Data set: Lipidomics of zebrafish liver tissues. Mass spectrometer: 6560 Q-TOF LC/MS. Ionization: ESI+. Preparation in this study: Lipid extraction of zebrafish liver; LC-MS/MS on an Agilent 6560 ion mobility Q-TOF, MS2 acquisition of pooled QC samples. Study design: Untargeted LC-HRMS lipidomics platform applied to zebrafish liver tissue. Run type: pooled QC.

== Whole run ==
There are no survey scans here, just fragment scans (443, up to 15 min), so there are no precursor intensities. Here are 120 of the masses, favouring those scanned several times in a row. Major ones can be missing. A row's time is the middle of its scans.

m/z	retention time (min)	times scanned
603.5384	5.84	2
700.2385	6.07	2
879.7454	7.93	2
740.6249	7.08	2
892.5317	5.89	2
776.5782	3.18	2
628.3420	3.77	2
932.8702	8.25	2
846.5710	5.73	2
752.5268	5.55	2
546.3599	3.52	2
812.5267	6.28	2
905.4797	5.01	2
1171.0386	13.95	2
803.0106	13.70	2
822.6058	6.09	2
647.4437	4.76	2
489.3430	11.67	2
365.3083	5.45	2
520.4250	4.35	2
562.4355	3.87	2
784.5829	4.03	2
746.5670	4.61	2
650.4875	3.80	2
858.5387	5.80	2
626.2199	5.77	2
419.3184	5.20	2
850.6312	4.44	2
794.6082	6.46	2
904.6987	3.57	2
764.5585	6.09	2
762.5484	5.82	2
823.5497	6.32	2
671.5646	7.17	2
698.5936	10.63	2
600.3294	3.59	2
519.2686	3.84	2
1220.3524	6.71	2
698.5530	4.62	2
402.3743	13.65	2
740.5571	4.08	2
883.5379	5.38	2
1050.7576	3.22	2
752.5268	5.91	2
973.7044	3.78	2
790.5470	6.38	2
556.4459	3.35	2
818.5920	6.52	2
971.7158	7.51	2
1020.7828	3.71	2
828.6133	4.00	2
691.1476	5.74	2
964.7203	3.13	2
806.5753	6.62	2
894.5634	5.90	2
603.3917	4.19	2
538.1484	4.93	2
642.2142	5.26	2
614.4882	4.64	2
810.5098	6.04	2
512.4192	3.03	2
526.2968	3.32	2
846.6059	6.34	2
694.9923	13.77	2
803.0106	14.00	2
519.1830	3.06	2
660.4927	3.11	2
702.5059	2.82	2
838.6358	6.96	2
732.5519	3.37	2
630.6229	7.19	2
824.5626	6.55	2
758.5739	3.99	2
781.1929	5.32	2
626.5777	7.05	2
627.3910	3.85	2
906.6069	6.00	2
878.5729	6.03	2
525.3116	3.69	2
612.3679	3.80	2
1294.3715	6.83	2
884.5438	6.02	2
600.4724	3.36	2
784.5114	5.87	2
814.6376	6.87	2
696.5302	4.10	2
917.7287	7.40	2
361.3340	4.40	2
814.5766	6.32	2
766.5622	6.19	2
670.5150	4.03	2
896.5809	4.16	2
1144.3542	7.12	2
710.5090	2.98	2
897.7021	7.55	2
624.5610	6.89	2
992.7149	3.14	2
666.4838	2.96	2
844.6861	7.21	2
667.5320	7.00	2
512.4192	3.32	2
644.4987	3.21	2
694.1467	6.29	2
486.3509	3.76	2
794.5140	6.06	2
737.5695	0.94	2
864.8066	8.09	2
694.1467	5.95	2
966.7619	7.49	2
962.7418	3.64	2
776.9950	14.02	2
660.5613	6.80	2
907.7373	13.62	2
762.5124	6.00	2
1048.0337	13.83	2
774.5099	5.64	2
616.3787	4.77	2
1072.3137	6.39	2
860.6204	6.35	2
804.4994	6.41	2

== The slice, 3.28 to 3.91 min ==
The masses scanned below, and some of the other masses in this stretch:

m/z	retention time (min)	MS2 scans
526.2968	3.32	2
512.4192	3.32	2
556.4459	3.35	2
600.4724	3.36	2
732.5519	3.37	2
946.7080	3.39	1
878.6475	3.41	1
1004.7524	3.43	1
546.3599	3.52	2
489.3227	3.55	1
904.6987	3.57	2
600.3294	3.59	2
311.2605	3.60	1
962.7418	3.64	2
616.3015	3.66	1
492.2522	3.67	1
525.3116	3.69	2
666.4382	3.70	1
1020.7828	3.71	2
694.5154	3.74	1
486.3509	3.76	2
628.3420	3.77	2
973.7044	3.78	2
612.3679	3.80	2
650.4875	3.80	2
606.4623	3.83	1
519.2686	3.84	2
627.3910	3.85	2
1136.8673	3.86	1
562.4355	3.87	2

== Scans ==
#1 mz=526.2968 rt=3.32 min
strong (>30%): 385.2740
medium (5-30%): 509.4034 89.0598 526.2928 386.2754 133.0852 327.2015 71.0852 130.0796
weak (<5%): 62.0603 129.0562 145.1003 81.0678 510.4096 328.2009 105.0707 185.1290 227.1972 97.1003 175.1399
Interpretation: Level 3: LPE 22:6 | C27H44NO7P | [M+H]+.
Annotated peaks: 526.2928: precursor; 385.2740: C25H37O3+ (loss of C2H8NO4P); 145.1003: C11H13+; 71.0852: C5H11+; 62.0603: C2H8NO+

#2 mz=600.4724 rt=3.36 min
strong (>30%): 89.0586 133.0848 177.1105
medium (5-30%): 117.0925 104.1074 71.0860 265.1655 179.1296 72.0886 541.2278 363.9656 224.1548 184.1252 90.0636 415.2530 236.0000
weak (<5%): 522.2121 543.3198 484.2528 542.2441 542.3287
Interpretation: Composition C30H66NO10+; not identified further. Class: Organooxygen compounds.
Annotated peaks: 415.2530: C18H39O10+ (loss of C12H27N); 265.1655: C12H25O6+; 224.1548: C17H20+•; 179.1296: C11H17NO+•; 133.0848: C6H13O3+; 89.0586: C4H9O2+; 71.0860: C5H11+

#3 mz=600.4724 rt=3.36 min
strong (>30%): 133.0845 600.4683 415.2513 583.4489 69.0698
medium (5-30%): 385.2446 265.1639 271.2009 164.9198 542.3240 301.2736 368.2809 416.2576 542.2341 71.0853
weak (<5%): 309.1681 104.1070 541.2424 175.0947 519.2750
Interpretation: Composition C30H66NO10+; not identified further.

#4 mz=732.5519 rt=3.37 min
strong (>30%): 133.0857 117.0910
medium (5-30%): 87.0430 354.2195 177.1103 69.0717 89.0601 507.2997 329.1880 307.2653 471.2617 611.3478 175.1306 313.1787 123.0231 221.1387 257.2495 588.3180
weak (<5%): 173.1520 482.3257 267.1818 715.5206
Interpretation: Tentatively CCCCCCCCCCCCOCCOCCOCCOCCOCCOCCOCCOCCOCCOCCOCCOCCO or a related isomer (C36H74O13, [M+NH4]+).
Annotated peaks: 329.1880: C24H25O+; 313.1787: C20H25O3+; 221.1387: C10H21O5+; 133.0857: C6H13O3+; 117.0910: C6H13O2+; 89.0601: C4H9O2+; 87.0430: C4H7O2+

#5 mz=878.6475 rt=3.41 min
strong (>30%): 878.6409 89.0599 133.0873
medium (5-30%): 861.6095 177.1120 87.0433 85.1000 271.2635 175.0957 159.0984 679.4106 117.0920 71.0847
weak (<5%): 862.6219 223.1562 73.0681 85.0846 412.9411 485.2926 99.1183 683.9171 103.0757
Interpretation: Ion formula probably C43H92NO16+.
Annotated peaks: 878.6409: precursor; 861.6095: C43H89O16+ (loss of NH3); 679.4106: C30H63O16+ (loss of C13H29N); 271.2635: C17H35O2+; 177.1120: C8H17O4+; 175.0957: C8H15O4+; 103.0757: C5H11O2+; 89.0599: C4H9O2+; 87.0433: C4H7O2+; 85.1000: C6H13+; 71.0847: C5H11+
Chance of each structure for C43H88O16 [M+NH4]+: CCCCCCCCCCCCCOCCOCCOCCOCCOCCOCCOCCOCCOCCOCCOCCOCCOCCOCCOCCO, p=0.36; other, p=0.64

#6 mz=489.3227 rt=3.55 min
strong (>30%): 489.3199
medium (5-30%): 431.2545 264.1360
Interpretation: Ion formula probably C24H50KO7+. This ion alone may not settle the call.

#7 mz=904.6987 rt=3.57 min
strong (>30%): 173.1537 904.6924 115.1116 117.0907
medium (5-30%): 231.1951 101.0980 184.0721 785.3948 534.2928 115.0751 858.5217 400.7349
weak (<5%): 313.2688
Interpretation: Ion formula probably C46H98NO15+.
Annotated peaks: 904.6924: precursor; 231.1951: C13H27O3+; 173.1537: C10H21O2+; 117.0907: C6H13O2+; 115.1116: C7H15O+; 115.0751: C6H11O2+
Chance of each structure for C46H94O15 [M+NH4]+: CCCCOCC(C)OCC(C)OCC(C)OCC(C)OCC(C)OCC(C)OCC(C)OCC(C)OCC(C)OCC(C)OCC(C)OCC(C)OCC(C)OCC(C)O, p=0.43; CCCCOC(C)COC(C)COC(C)COC(C)COC(C)COC(C)COC(C)COC(C)COC(C)COC(C)COC(C)COC(C)COC(C)COC(C)CO, p=0.09; other, p=0.48

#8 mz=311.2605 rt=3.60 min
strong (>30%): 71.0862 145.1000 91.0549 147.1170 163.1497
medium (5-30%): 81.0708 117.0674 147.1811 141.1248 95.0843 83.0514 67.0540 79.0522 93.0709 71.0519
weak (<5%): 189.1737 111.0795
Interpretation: Ion formula probably C19H35O3+.
Annotated peaks: 147.1170: C11H15+; 145.1000: C11H13+; 91.0549: C7H7+; 81.0708: C6H9+; 71.0862: C5H11+; 67.0540: C5H7+

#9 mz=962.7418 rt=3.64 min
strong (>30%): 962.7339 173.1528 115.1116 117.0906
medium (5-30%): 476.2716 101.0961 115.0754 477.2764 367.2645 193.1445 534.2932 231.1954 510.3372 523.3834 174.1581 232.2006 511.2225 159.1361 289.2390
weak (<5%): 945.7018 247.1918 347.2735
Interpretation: Ion formula probably C49H104NO16+.
Annotated peaks: 962.7339: precursor; 945.7018: C49H101O16+ (loss of NH3); 511.2225: C18H39O16+; 476.2716: C19H42NO12+; 367.2645: C25H35O2+; 347.2735: C26H35+; 247.1918: C13H27O4+; 231.1954: C13H27O3+; 193.1445: C9H21O4+; 173.1528: C10H21O2+; 117.0906: C6H13O2+; 115.1116: C7H15O+; 115.0754: C6H11O2+; 101.0961: C6H13O+

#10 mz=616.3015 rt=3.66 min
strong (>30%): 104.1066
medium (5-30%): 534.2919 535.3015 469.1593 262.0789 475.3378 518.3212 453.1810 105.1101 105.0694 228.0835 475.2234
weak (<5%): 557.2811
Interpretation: Mass differences fit H3PO4 to 518.3212. Low-mass fragments fit 105.0694 C8H9+, 104.1066 C5H14NO+.

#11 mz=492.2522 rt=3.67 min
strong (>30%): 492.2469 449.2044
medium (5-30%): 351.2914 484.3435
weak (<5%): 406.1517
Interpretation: Tentatively the lipid LPE 16:0 (C21H44NO7P, [M+K]+). This ion alone may not settle the call.
Annotated peaks: 492.2469: precursor; 449.2044: C19H39KO7P+ (loss of C2H5N)

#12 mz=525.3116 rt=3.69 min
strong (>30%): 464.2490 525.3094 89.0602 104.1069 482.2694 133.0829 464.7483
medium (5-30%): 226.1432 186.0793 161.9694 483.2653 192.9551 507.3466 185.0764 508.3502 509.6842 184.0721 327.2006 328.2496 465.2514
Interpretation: Low-mass fragments fit 104.1069 C5H14NO+, 89.0602 C4H9O2+.

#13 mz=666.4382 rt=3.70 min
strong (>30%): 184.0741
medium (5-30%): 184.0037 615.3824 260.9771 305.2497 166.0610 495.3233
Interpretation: Tentatively the lipid PC 25:1;O2 (C33H64NO10P, [M+H]+). This scan alone may not settle the call.
Annotated peaks: 184.0741: C5H15NO4P+

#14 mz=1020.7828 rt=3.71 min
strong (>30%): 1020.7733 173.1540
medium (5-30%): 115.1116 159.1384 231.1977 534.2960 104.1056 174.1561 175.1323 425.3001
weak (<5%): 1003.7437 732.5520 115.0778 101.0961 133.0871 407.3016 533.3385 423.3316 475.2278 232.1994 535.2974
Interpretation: Mass differences fit NH3 to 1003.7437. Low-mass fragments fit 173.1540 C10H21O2+, 159.1384 C9H19O2+.

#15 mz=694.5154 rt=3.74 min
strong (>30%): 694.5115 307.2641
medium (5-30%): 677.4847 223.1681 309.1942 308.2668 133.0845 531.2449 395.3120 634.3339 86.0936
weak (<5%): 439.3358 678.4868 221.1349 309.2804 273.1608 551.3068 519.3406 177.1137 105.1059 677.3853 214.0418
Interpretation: Ion formula probably C36H72NO11+.
Annotated peaks: 694.5115: precursor; 677.4847: C36H69O11+ (loss of NH3); 309.2804: C20H37O2+; 309.1942: C17H27NO4+•; 307.2641: C20H35O2+; 223.1681: C14H23O2+
Chance of each structure for C36H68O11 [M+NH4]+: CCCCCC=CCC=CCCCCCCCC(=O)OCCOCCOCCOCCOCCOCCOCCOCCOCCO (in silico), p=0.20; other, p=0.80

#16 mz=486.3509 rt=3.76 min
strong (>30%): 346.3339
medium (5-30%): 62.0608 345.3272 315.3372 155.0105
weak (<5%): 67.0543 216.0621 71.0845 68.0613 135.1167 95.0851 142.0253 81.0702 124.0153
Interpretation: Mass differences fit C2H8NO4P to 345.3272. Low-mass fragments fit 62.0608 C2H8NO+.

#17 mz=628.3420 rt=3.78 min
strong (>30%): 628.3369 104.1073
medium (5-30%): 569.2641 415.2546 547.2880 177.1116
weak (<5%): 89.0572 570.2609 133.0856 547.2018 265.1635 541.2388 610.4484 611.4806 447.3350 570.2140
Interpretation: Mass differences fit C3H9N to 569.2641. Low-mass fragments fit 104.1073 C5H14NO+.

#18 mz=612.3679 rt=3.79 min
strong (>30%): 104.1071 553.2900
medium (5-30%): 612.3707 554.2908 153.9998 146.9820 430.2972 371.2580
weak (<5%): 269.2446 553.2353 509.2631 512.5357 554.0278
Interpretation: Likely the lipid PC 22:2 (C30H56NO8P, [M+Na]+). This ion alone may not settle the call.
Annotated peaks: 553.2900: C27H47NaO8P+ (loss of C3H9N); 146.9820: C2H5NaO4P+; 104.1071: C5H14NO+

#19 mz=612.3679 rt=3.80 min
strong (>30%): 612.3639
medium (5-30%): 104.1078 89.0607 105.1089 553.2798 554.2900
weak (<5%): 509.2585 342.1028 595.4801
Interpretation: Composition C30H56NNaO8P+; not identified further. This ion alone may not settle the call.

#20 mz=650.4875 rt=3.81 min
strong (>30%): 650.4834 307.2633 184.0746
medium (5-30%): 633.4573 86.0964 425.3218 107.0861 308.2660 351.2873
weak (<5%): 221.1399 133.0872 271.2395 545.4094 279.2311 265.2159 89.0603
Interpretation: Mass differences fit NH3 to 633.4573. Low-mass fragments fit 107.0861 C8H11+, 86.0964 C5H12N+.

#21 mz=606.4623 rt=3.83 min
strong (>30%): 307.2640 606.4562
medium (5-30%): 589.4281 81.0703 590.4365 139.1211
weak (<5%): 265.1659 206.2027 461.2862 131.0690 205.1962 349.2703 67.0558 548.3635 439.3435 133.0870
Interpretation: Ion formula probably C30H65NNaO9+. This ion alone may not settle the call.
Annotated peaks: 606.4562: precursor; 589.4281: C30H62NaO9+ (loss of NH3); 307.2640: C20H35O2+; 265.1659: C12H25O6+; 81.0703: C6H9+

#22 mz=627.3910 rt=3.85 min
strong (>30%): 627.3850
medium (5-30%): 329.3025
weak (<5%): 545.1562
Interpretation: Ion formula probably C32H60KO9+. This ion alone may not settle the call.
Annotated peaks: 627.3850: precursor; 329.3025: C20H41O3+

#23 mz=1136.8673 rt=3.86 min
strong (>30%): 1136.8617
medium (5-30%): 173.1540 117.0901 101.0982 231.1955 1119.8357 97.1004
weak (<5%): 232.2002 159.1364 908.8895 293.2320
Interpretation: Mass differences fit NH3 to 1119.8357. Low-mass fragments fit 173.1540 C10H21O2+, 97.1004 C7H13+.

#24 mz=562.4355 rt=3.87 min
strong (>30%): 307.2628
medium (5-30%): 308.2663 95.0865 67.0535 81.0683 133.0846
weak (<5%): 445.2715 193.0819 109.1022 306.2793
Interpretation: Tentatively CCCCCC=CCC=CCCCCCCCC(=O)OCCOCCOCCOCCOCCOCCO or a related isomer (C30H56O8, [M+NH4]+). This scan alone may not settle the call.
Annotated peaks: 307.2628: C20H35O2+; 67.0535: C5H7+

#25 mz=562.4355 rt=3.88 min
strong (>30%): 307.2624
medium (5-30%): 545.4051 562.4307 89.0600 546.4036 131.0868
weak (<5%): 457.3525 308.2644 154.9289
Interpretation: Tentatively CCCCCC=CCC=CCCCCCCCC(=O)OCCOCCOCCOCCOCCOCCO or a related isomer (C30H56O8, [M+NH4]+). Class: Fatty Acyls.
Annotated peaks: 562.4307: precursor; 545.4051: C30H57O8+ (loss of NH3); 307.2624: C20H35O2+

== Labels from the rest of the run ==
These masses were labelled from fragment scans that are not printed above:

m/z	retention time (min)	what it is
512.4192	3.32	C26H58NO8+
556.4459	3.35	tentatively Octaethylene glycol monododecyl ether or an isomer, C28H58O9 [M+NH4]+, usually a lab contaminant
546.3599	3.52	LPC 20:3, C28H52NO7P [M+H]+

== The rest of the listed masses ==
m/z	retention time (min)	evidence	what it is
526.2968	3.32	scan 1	LPE 22:6, C27H44NO7P [M+H]+
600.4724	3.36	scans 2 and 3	C30H66NO10+
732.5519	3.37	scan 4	tentatively CCCCCCCCCCCCOCCOCCOCCOCCOCCOCCOCCOCCOCCOCCOCCOCCO or an isomer, C36H74O13 [M+NH4]+, usually a lab contaminant
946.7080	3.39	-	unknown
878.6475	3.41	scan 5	tentatively C43H92NO16+
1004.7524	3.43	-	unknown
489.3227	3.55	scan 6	tentatively C24H50KO7+
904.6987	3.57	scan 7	tentatively C46H98NO15+
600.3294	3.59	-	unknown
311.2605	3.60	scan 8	tentatively C19H35O3+
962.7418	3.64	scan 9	tentatively C49H104NO16+
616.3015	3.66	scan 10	unknown
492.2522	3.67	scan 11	tentatively LPE 16:0, C21H44NO7P [M+K]+
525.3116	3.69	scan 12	unknown
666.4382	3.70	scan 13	tentatively PC 25:1;O2, C33H64NO10P [M+H]+
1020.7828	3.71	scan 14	unknown
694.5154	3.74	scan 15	tentatively C36H72NO11+
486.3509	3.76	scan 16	unknown
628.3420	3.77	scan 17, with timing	probably [M+K]+ of the molecule that gives 612.3679 (likely PC 22:2)
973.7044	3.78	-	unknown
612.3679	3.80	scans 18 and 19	likely PC 22:2, C30H56NO8P [M+Na]+
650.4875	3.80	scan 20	unknown
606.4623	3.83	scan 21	tentatively C30H65NNaO9+
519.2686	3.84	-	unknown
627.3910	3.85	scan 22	tentatively C32H60KO9+
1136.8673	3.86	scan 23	unknown
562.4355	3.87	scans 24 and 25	tentatively CCCCCC=CCC=CCCCCCCCC(=O)OCCOCCOCCOCCOCCOCCO or an isomer, C30H56O8 [M+NH4]+, usually a lab contaminant

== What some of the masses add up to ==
- At 3.80 min, 2 masses probably come from one molecule, likely PC 22:2 (C30H56NO8P): 612.3679 [M+Na]+ and 628.3420 [M+K]+.